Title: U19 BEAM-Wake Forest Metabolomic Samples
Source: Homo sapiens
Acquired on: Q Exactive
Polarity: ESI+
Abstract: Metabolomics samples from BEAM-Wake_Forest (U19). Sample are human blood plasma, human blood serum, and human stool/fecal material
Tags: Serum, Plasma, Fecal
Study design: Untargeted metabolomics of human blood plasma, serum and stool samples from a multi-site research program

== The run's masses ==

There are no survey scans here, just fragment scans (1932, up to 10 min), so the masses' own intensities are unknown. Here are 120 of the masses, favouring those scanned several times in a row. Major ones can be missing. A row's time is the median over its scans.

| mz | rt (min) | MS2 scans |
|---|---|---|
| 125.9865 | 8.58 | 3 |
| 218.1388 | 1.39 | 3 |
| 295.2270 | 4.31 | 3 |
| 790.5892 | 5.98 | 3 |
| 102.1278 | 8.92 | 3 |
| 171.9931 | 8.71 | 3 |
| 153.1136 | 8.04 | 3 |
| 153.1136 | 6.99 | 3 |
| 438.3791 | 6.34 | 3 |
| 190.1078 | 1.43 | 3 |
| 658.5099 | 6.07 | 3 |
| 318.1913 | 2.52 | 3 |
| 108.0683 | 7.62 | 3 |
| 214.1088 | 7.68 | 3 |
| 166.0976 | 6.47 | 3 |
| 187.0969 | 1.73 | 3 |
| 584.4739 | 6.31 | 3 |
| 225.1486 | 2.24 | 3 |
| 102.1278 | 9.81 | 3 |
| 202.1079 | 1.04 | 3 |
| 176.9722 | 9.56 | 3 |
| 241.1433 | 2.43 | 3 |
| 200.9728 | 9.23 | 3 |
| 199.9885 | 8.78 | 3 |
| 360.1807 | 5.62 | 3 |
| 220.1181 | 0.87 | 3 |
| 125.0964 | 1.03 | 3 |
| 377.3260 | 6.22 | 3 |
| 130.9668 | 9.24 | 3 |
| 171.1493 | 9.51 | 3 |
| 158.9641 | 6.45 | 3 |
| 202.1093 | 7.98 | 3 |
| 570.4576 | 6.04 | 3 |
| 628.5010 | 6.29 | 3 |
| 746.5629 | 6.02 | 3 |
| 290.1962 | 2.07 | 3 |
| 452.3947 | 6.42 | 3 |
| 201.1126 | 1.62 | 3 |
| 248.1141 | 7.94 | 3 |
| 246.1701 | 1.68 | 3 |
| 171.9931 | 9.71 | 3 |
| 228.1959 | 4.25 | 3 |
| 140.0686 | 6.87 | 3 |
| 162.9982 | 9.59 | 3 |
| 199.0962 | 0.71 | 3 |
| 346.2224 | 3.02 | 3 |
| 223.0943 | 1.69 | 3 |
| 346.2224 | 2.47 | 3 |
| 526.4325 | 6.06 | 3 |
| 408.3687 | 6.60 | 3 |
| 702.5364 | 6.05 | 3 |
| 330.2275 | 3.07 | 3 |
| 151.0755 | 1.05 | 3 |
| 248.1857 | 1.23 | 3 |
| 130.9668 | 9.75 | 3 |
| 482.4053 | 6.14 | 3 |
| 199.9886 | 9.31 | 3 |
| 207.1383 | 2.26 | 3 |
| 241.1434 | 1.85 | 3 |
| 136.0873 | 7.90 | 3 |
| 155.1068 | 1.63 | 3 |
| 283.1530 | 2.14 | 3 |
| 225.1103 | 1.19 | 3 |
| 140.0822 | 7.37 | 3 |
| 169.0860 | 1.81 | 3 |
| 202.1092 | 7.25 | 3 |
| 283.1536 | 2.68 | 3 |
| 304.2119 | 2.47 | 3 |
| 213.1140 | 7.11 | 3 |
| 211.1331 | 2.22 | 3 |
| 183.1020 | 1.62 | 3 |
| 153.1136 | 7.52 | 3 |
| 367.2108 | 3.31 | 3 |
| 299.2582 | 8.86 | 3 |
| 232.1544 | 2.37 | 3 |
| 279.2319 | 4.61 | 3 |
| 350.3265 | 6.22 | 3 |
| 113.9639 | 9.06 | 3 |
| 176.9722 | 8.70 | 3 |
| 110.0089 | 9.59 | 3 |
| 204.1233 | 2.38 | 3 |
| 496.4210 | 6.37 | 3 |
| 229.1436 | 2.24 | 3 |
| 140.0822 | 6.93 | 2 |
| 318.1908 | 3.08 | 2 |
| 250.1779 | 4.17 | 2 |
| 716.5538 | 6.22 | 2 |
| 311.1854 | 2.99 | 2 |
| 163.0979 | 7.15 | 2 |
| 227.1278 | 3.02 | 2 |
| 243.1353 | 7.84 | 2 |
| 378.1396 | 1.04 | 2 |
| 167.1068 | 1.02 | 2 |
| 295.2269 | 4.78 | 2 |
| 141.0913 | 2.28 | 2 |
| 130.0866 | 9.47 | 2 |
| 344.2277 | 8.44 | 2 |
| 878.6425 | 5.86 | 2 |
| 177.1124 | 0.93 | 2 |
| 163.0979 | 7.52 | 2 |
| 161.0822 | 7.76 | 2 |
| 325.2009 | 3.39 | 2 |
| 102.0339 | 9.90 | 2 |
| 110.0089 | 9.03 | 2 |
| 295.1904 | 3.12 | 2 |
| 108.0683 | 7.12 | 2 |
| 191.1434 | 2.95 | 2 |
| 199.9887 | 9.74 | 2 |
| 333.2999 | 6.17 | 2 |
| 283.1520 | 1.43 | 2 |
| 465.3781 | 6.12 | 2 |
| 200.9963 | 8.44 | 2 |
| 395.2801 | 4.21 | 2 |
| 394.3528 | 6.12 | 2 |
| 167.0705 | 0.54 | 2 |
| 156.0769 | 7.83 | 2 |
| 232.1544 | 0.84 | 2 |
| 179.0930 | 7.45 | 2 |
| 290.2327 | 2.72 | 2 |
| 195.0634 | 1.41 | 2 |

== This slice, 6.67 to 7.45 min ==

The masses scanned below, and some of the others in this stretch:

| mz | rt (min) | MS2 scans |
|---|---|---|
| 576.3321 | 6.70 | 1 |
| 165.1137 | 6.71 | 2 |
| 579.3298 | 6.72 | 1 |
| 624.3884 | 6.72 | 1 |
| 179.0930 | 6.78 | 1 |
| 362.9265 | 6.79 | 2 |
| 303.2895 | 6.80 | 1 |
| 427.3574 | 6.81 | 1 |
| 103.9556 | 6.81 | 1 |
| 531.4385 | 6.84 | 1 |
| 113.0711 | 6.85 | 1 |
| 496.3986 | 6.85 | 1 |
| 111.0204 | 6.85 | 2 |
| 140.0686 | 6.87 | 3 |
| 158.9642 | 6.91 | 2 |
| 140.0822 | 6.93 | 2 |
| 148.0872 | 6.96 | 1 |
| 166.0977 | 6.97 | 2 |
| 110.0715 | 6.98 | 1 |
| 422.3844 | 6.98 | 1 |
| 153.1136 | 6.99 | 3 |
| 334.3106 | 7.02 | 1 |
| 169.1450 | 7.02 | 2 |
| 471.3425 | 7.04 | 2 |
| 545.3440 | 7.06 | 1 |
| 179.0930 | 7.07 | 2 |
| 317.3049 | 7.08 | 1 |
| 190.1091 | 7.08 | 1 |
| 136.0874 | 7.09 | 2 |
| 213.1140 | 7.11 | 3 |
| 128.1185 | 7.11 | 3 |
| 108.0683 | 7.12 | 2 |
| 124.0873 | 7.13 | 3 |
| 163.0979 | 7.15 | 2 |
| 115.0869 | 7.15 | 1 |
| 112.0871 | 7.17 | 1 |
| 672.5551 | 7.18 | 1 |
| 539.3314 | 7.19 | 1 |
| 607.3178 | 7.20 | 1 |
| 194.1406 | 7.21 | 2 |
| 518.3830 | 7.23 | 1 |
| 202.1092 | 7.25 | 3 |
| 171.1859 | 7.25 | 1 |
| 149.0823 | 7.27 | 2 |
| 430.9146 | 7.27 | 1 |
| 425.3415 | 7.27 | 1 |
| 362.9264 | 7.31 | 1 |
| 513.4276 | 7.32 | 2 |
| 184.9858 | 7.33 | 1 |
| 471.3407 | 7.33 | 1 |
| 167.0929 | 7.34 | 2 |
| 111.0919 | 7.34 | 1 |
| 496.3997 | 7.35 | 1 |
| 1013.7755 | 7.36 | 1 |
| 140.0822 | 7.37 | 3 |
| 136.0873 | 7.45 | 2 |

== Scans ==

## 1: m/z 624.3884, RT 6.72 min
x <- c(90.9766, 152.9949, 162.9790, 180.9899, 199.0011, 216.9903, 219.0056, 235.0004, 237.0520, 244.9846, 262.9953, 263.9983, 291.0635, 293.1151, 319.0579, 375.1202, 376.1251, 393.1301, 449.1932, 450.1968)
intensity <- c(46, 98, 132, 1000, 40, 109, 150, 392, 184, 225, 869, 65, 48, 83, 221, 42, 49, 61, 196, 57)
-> Tentative composition C30H59NO10P+.
Annotated peaks: 152.9949 C3H6O5P+; 162.9790 C4H4O5P+; 180.9899 C4H6O6P+; 199.0011 C4H8O7P+; 216.9903 C7H6O6P+; 219.0056 C7H8O6P+; 235.0004 C7H8O7P+; 237.0520 C8H14O6P+; 244.9846 C8H6O7P+; 262.9953 C8H8O8P+; 291.0635 C11H16O7P+; 293.1151 C12H22O6P+; 319.0579 C12H16O8P+

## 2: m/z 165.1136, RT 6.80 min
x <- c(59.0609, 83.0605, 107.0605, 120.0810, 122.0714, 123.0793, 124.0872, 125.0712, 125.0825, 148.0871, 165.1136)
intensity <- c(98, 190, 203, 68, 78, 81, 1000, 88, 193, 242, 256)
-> Composition C8H13N4+; not identified further.
Annotated peaks: 59.0609 C2H7N2+; 83.0605 C4H7N2+; 107.0605 C6H7N2+; 122.0714 C6H8N3+; 124.0872 C6H10N3+; 125.0825 C5H9N4+; 148.0871 C8H10N3+; 165.1136 precursor

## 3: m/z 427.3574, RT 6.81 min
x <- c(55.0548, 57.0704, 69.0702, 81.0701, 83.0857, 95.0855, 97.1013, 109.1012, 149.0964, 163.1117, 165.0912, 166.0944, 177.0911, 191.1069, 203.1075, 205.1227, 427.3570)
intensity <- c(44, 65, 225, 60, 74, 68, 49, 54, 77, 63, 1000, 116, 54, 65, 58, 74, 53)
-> Composition C29H47O2+; not identified further. Class: Prenol lipids.
Annotated peaks: 55.0548 C4H7+; 57.0704 C4H9+; 69.0702 C5H9+; 81.0701 C6H9+; 83.0857 C6H11+; 95.0855 C7H11+; 97.1013 C7H13+; 109.1012 C8H13+; 149.0964 C10H13O+; 163.1117 C11H15O+; 165.0912 C10H13O2+; 177.0911 C11H13O2+; 191.1069 C12H15O2+; 203.1075 C13H15O2+; 205.1227 C13H17O2+; 427.3570 precursor

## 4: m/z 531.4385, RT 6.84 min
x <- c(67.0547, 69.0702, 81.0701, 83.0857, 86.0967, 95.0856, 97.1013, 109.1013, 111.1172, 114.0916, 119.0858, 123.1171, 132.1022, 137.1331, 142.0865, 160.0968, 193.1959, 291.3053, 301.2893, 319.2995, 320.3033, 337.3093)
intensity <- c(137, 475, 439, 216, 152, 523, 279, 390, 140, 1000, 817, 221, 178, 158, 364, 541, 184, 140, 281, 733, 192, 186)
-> Small ions: 160.0968 C7H14NO3+, 142.0865 C7H12NO2+, 137.1331 C10H17+, 132.1022 C6H14NO2+, 123.1171 C9H15+, 119.0858 C9H11+, 114.0916 C6H12NO+, 111.1172 C8H15+, 109.1013 C8H13+, 97.1013 C7H13+, 95.0856 C7H11+, 86.0967 C5H12N+, 83.0857 C6H11+, 81.0701 C6H9+, 69.0702 C5H9+, 67.0547 C5H7+. No confident formula. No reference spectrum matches.

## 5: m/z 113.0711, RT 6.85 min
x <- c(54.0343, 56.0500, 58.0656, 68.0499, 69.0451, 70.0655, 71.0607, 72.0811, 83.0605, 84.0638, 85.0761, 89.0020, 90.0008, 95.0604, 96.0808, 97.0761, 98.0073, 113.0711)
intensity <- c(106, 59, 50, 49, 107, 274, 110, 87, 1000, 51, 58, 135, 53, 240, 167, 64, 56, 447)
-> Likely formula C5H8N2O ([M+H]+, ion C5H9N2O+).
Annotated peaks: 54.0343 C3H4N+; 56.0500 C3H6N+; 58.0656 C3H8N+; 68.0499 C4H6N+; 69.0451 C3H5N2+; 70.0655 C4H8N+; 71.0607 C3H7N2+; 83.0605 C4H7N2+; 85.0761 C4H9N2+; 95.0604 C5H7N2+; 113.0711 precursor

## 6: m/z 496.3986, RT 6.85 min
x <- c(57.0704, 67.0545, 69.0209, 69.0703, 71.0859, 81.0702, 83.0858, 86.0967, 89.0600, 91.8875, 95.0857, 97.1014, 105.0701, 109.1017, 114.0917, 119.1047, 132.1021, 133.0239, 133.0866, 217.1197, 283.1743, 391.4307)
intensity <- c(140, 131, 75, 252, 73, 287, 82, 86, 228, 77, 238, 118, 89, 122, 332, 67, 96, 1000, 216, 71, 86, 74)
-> Tentative composition C29H54NO5+. This scan alone may not settle the call.
Annotated peaks: 57.0704 C4H9+; 67.0545 C5H7+; 69.0703 C5H9+; 71.0859 C5H11+; 81.0702 C6H9+; 83.0858 C6H11+; 86.0967 C5H12N+; 95.0857 C7H11+; 97.1014 C7H13+; 105.0701 C8H9+; 109.1017 C8H13+; 114.0917 C6H12NO+; 132.1021 C6H14NO2+

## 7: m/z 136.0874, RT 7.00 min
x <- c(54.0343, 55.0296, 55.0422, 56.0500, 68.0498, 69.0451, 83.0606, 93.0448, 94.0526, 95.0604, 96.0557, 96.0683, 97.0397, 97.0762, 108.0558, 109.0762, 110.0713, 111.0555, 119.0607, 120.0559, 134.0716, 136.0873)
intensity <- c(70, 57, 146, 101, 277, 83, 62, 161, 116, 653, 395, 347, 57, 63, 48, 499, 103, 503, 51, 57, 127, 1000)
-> Composition C7H10N3+; not identified further.
Annotated peaks: 54.0343 C3H4N+; 55.0296 C2H3N2+; 56.0500 C3H6N+; 68.0498 C4H6N+; 69.0451 C3H5N2+; 83.0606 C4H7N2+; 93.0448 C5H5N2+; 94.0526 C5H6N2+•; 95.0604 C5H7N2+; 96.0557 C4H6N3+; 97.0762 C5H9N2+; 108.0558 C5H6N3+; 109.0762 C6H9N2+; 110.0713 C5H8N3+; 119.0607 C7H7N2+; 120.0559 C6H6N3+; 136.0873 precursor

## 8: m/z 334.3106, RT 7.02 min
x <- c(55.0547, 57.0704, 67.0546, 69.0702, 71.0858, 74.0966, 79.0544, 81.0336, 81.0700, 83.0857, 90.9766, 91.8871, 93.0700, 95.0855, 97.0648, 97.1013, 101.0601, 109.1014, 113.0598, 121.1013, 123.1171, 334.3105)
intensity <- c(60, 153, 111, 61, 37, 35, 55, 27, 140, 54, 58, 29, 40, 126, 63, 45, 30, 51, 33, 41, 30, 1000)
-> Composition C22H40NO+; not identified further.
Annotated peaks: 55.0547 C4H7+; 57.0704 C4H9+; 67.0546 C5H7+; 69.0702 C5H9+; 71.0858 C5H11+; 74.0966 C4H12N+; 79.0544 C6H7+; 81.0336 C5H5O+; 81.0700 C6H9+; 83.0857 C6H11+; 93.0700 C7H9+; 95.0855 C7H11+; 97.0648 C6H9O+; 97.1013 C7H13+; 109.1014 C8H13+; 121.1013 C9H13+; 123.1171 C9H15+; 334.3105 precursor

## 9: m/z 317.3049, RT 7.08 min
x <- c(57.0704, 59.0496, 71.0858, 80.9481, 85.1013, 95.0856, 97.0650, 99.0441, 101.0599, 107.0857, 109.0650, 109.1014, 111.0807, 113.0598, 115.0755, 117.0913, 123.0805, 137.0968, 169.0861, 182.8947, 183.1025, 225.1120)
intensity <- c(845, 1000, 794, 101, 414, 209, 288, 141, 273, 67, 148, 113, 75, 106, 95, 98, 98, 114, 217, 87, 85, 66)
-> Likely formula C19H40O3 ([M+H]+, ion C19H41O3+).
Annotated peaks: 57.0704 C4H9+; 59.0496 C3H7O+; 71.0858 C5H11+; 85.1013 C6H13+; 95.0856 C7H11+; 97.0650 C6H9O+; 101.0599 C5H9O2+; 107.0857 C8H11+; 109.1014 C8H13+; 111.0807 C7H11O+; 115.0755 C6H11O2+; 117.0913 C6H13O2+

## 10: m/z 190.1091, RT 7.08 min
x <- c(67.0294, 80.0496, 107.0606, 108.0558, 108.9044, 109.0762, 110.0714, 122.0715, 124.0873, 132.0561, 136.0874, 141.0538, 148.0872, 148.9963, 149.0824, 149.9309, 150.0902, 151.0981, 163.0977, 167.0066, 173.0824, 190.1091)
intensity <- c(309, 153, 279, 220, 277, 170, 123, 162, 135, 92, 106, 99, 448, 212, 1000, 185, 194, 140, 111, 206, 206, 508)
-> Composition C9H12N5+; not identified further.
Annotated peaks: 67.0294 C3H3N2+; 80.0496 C5H6N+; 107.0606 C6H7N2+; 108.0558 C5H6N3+; 109.0762 C6H9N2+; 110.0714 C5H8N3+; 122.0715 C6H8N3+; 124.0873 C6H10N3+; 132.0561 C7H6N3+; 136.0874 C7H10N3+; 148.0872 C8H10N3+; 149.0824 C7H9N4+; 150.0902 C7H10N4+•; 151.0981 C7H11N4+; 163.0977 C8H11N4+; 173.0824 C9H9N4+; 190.1091 precursor

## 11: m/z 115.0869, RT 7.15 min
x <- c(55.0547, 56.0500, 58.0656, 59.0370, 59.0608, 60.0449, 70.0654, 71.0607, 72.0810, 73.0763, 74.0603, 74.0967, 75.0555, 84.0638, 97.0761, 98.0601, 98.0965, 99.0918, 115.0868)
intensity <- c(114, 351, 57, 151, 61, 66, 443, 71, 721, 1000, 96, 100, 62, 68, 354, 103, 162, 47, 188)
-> Likely formula C5H10N2O ([M+H]+, ion C5H11N2O+).
Annotated peaks: 55.0547 C4H7+; 56.0500 C3H6N+; 58.0656 C3H8N+; 59.0608 C2H7N2+; 60.0449 C2H6NO+; 70.0654 C4H8N+; 71.0607 C3H7N2+; 72.0810 C4H10N+; 73.0763 C3H9N2+; 74.0603 C3H8NO+; 75.0555 C2H7N2O+; 97.0761 C5H9N2+; 98.0601 C5H8NO+; 115.0868 precursor

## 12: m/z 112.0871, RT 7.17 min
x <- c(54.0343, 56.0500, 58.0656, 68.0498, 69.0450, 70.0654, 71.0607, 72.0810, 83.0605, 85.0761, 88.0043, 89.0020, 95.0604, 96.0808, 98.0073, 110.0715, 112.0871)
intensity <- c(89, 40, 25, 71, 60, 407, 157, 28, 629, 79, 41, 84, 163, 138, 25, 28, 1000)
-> Composition C5H10N3+; not identified further.
Annotated peaks: 54.0343 C3H4N+; 56.0500 C3H6N+; 58.0656 C3H8N+; 68.0498 C4H6N+; 69.0450 C3H5N2+; 70.0654 C4H8N+; 71.0607 C3H7N2+; 72.0810 C4H10N+; 83.0605 C4H7N2+; 85.0761 C4H9N2+; 95.0604 C5H7N2+; 112.0871 precursor

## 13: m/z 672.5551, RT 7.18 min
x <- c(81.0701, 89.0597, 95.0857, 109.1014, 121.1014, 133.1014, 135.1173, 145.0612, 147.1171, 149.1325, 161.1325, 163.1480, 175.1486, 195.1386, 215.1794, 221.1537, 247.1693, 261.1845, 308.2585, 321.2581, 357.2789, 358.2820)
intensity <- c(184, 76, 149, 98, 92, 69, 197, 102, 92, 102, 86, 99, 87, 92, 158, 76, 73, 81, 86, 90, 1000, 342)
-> Likely formula C42H70O5 ([M+NH4]+, ion C42H74NO5+). Class: Steroids and steroid derivatives.
Structure candidates for C42H70O5 [M+NH4]+, most likely first: 14% CCCCCC=CCC=CCCCCCCCC(=O)OC1CCC2(C)C(CCC3C2CC(O)C2(C)C(C(C)CCC(=O)O)CCC32)C1; 11% CCCCCC=CCC=CCCCCCCCC(=O)OC1CCC2(C)C(C1)CC(O)C1C2CCC2(C)C(C(C)CCC(=O)O)CCC12 (in silico); 75% none of these
Annotated peaks: 81.0701 C6H9+; 95.0857 C7H11+; 109.1014 C8H13+; 121.1014 C9H13+; 133.1014 C10H13+; 135.1173 C10H15+; 147.1171 C11H15+; 149.1325 C11H17+; 161.1325 C12H17+; 163.1480 C12H19+; 175.1486 C13H19+; 195.1386 C12H19O2+; 215.1794 C16H23+; 221.1537 C14H21O2+; 247.1693 C16H23O2+; 261.1845 C17H25O2+; 308.2585 C19H34NO2+; 321.2581 C24H33+; 357.2789 C24H37O2+

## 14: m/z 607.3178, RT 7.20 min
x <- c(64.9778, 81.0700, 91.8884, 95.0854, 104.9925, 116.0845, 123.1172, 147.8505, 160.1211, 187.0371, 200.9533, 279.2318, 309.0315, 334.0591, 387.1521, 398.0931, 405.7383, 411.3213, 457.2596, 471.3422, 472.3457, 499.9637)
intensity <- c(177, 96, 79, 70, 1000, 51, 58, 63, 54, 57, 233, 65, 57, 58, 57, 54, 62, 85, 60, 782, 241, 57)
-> Small ions: 123.1172 C9H15+, 95.0854 C7H11+, 81.0700 C6H9+. No confident formula. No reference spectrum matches.

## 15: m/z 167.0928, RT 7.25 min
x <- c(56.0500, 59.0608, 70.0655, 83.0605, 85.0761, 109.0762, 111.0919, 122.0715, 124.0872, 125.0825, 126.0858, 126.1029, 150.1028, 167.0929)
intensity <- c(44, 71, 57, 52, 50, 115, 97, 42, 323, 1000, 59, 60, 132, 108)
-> Composition C7H11N4O+; not identified further. Class: Organonitrogen compounds.
Annotated peaks: 56.0500 C3H6N+; 59.0608 C2H7N2+; 70.0655 C4H8N+; 83.0605 C4H7N2+; 85.0761 C4H9N2+; 109.0762 C6H9N2+; 111.0919 C6H11N2+; 122.0715 C6H8N3+; 124.0872 C6H10N3+; 125.0825 C5H9N4+; 167.0929 precursor

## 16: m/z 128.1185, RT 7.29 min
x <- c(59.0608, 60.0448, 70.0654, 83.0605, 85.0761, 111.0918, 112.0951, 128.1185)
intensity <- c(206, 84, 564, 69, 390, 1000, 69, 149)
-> Composition C6H14N3+; not identified further.
Structure candidates for C6H13N3 [M+H]+, most likely first: 10% 2-(2-methyl-4,5-dihydroimidazol-1-yl)ethanamine, CC1=NCCN1CCN; 90% none of these
Annotated peaks: 59.0608 C2H7N2+; 70.0654 C4H8N+; 83.0605 C4H7N2+; 85.0761 C4H9N2+; 111.0918 C6H11N2+; 128.1185 precursor

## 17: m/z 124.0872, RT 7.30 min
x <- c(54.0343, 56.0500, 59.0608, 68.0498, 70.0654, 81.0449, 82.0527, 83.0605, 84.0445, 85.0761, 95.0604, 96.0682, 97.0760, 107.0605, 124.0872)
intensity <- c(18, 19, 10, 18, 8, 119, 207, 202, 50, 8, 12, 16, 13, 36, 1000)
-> Composition C6H10N3+; not identified further.
Annotated peaks: 54.0343 C3H4N+; 56.0500 C3H6N+; 59.0608 C2H7N2+; 68.0498 C4H6N+; 70.0654 C4H8N+; 81.0449 C4H5N2+; 83.0605 C4H7N2+; 85.0761 C4H9N2+; 95.0604 C5H7N2+; 97.0760 C5H9N2+; 107.0605 C6H7N2+; 124.0872 precursor

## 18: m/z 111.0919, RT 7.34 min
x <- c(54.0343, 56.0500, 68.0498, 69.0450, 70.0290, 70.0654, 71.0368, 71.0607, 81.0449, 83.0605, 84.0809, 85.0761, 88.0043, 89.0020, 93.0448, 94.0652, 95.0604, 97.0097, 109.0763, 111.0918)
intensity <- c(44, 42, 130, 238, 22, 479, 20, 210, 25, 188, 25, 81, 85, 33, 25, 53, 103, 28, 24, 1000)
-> Composition C6H11N2+; not identified further.
Annotated peaks: 54.0343 C3H4N+; 56.0500 C3H6N+; 68.0498 C4H6N+; 69.0450 C3H5N2+; 70.0654 C4H8N+; 71.0607 C3H7N2+; 81.0449 C4H5N2+; 83.0605 C4H7N2+; 84.0809 C5H10N+; 85.0761 C4H9N2+; 94.0652 C6H8N+; 95.0604 C5H7N2+; 111.0918 precursor

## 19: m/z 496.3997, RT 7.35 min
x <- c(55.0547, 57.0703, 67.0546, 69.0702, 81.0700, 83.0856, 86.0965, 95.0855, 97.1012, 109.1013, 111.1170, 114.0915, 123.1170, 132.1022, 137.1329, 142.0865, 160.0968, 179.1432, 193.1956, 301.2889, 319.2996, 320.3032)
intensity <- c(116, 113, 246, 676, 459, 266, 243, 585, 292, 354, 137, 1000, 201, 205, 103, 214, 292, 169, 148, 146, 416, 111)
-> Neutral formula C29H53NO5 ([M+H]+); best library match Orlistat, SMILES CCCCCCCCCCCC(CC1OC(=O)C1CCCCCC)OC(=O)C(CC(C)C)NC=O. Chain isomers are possible. (Carboxylic acids and derivatives).
Annotated peaks: 55.0547 C4H7+; 57.0703 C4H9+; 67.0546 C5H7+; 69.0702 C5H9+; 81.0700 C6H9+; 83.0856 C6H11+; 86.0965 C5H12N+; 95.0855 C7H11+; 97.1012 C7H13+; 109.1013 C8H13+; 111.1170 C8H15+; 114.0915 C6H12NO+; 123.1170 C9H15+; 132.1022 C6H14NO2+; 137.1329 C10H17+; 142.0865 C7H12NO2+; 160.0968 C7H14NO3+; 179.1432 C12H19O+; 193.1956 C14H25+; 301.2889 C22H37+; 319.2996 C22H39O+

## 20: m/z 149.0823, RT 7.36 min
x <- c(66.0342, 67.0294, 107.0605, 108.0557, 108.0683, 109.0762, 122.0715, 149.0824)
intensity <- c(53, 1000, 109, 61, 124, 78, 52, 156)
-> Composition C7H9N4+; not identified further.
Annotated peaks: 66.0342 C4H4N+; 67.0294 C3H3N2+; 107.0605 C6H7N2+; 108.0557 C5H6N3+; 108.0683 C6H8N2+•; 109.0762 C6H9N2+; 122.0715 C6H8N3+; 149.0824 precursor

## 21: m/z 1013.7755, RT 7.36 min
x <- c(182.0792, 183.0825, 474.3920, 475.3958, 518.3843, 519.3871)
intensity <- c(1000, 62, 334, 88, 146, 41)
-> [2M+Na]+ of C29H53NO5: Orlistat, CCCCCCCCCCCC(CC1OC(=O)C1CCCCCC)OC(=O)C(CC(C)C)NC=O, or an isomer much like it. Class: Carboxylic acids and derivatives. This ion alone may not settle the call.
Annotated peaks: 182.0792 C7H13NNaO3+; 474.3920 C28H53NNaO3+; 518.3843 C31H52NO5+

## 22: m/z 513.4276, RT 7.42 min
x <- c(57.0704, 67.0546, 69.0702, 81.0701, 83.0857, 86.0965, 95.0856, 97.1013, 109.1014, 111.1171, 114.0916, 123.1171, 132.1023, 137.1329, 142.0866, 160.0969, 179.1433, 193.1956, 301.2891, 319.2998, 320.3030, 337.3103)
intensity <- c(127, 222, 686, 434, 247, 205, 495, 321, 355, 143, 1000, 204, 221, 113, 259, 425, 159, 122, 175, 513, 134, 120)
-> Elutes with scan 19, and together they fit one molecule, C29H53NO5, as [M+H]+ there and [M+NH4]+ here. Neutral formula C29H53NO5 ([M+NH4]+); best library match Orlistat, SMILES CCCCCCCCCCCC(CC1OC(=O)C1CCCCCC)OC(=O)C(CC(C)C)NC=O. Branching and double-bond position are not determined by this spectrum. Belongs to Organic acids and derivatives / Carboxylic acids and derivatives.
Annotated peaks: 57.0704 C4H9+; 67.0546 C5H7+; 69.0702 C5H9+; 81.0701 C6H9+; 83.0857 C6H11+; 86.0965 C5H12N+; 95.0856 C7H11+; 97.1013 C7H13+; 109.1014 C8H13+; 111.1171 C8H15+; 114.0916 C6H12NO+; 123.1171 C9H15+; 132.1023 C6H14NO2+; 137.1329 C10H17+; 142.0866 C7H12NO2+; 160.0969 C7H14NO3+; 179.1433 C12H19O+; 193.1956 C14H25+; 319.2998 C22H39O+; 337.3103 C22H41O2+

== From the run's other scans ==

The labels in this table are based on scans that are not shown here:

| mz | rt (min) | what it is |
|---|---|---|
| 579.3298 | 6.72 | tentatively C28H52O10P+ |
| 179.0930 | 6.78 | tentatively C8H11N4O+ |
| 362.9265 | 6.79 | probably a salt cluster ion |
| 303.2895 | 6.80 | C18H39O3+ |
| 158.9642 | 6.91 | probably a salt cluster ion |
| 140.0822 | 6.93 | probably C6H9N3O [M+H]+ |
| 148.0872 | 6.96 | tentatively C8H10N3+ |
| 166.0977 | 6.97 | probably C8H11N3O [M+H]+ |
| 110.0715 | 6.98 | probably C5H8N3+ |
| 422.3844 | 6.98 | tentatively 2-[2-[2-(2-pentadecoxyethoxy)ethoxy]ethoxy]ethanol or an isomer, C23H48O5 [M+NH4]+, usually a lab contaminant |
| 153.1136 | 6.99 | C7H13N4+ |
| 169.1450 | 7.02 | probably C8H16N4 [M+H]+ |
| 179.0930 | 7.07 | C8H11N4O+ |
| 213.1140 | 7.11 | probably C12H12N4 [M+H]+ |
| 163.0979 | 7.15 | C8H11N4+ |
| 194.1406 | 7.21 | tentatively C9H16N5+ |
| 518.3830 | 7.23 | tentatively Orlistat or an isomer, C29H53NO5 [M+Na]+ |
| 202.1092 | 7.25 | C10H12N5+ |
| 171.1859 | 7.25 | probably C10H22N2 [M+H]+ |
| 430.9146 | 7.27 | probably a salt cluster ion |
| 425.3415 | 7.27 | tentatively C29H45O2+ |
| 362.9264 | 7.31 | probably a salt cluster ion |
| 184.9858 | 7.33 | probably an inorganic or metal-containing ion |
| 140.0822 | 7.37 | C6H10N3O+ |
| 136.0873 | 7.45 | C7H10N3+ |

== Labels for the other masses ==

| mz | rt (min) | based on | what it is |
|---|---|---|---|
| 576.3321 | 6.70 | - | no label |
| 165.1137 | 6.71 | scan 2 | C8H13N4+ |
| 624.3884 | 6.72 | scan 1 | tentatively C30H59NO10P+ |
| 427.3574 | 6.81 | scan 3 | C29H47O2+ |
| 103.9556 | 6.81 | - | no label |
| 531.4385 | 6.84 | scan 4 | no label |
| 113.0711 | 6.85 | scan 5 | probably C5H8N2O [M+H]+ |
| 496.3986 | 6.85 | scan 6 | tentatively C29H54NO5+ |
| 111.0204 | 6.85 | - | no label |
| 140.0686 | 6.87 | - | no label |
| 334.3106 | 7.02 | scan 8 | C22H40NO+ |
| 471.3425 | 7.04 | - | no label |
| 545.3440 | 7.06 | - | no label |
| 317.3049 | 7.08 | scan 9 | probably C19H40O3 [M+H]+ |
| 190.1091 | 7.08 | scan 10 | C9H12N5+ |
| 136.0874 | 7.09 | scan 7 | C7H10N3+ |
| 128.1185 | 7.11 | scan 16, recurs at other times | C6H14N3+ (perhaps background, or a peak's tail) |
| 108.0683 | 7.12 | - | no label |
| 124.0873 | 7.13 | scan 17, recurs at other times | C6H10N3+ (perhaps background, or a peak's tail) |
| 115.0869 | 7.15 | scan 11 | probably C5H10N2O [M+H]+ |
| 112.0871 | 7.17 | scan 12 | C5H10N3+ |
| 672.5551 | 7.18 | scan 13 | probably C42H70O5 [M+NH4]+ |
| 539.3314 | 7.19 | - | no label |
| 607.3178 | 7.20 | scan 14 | no label |
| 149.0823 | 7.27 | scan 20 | C7H9N4+ |
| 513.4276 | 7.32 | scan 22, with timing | probably [M+NH4]+ of the molecule that gives 496.3997 (putatively Orlistat or an isomer) |
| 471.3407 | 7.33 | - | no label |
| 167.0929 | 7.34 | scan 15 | C7H11N4O+ |
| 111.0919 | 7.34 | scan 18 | C6H11N2+ |
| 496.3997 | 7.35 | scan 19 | putatively Orlistat or an isomer, C29H53NO5 [M+H]+ |
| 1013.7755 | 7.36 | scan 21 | likely Orlistat or an isomer, C29H53NO5 [2M+Na]+ |

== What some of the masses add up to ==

- At 7.35 min, 2 masses probably come from one molecule, putatively Orlistat or an isomer (C29H53NO5): 496.3997 [M+H]+ and 513.4276 [M+NH4]+.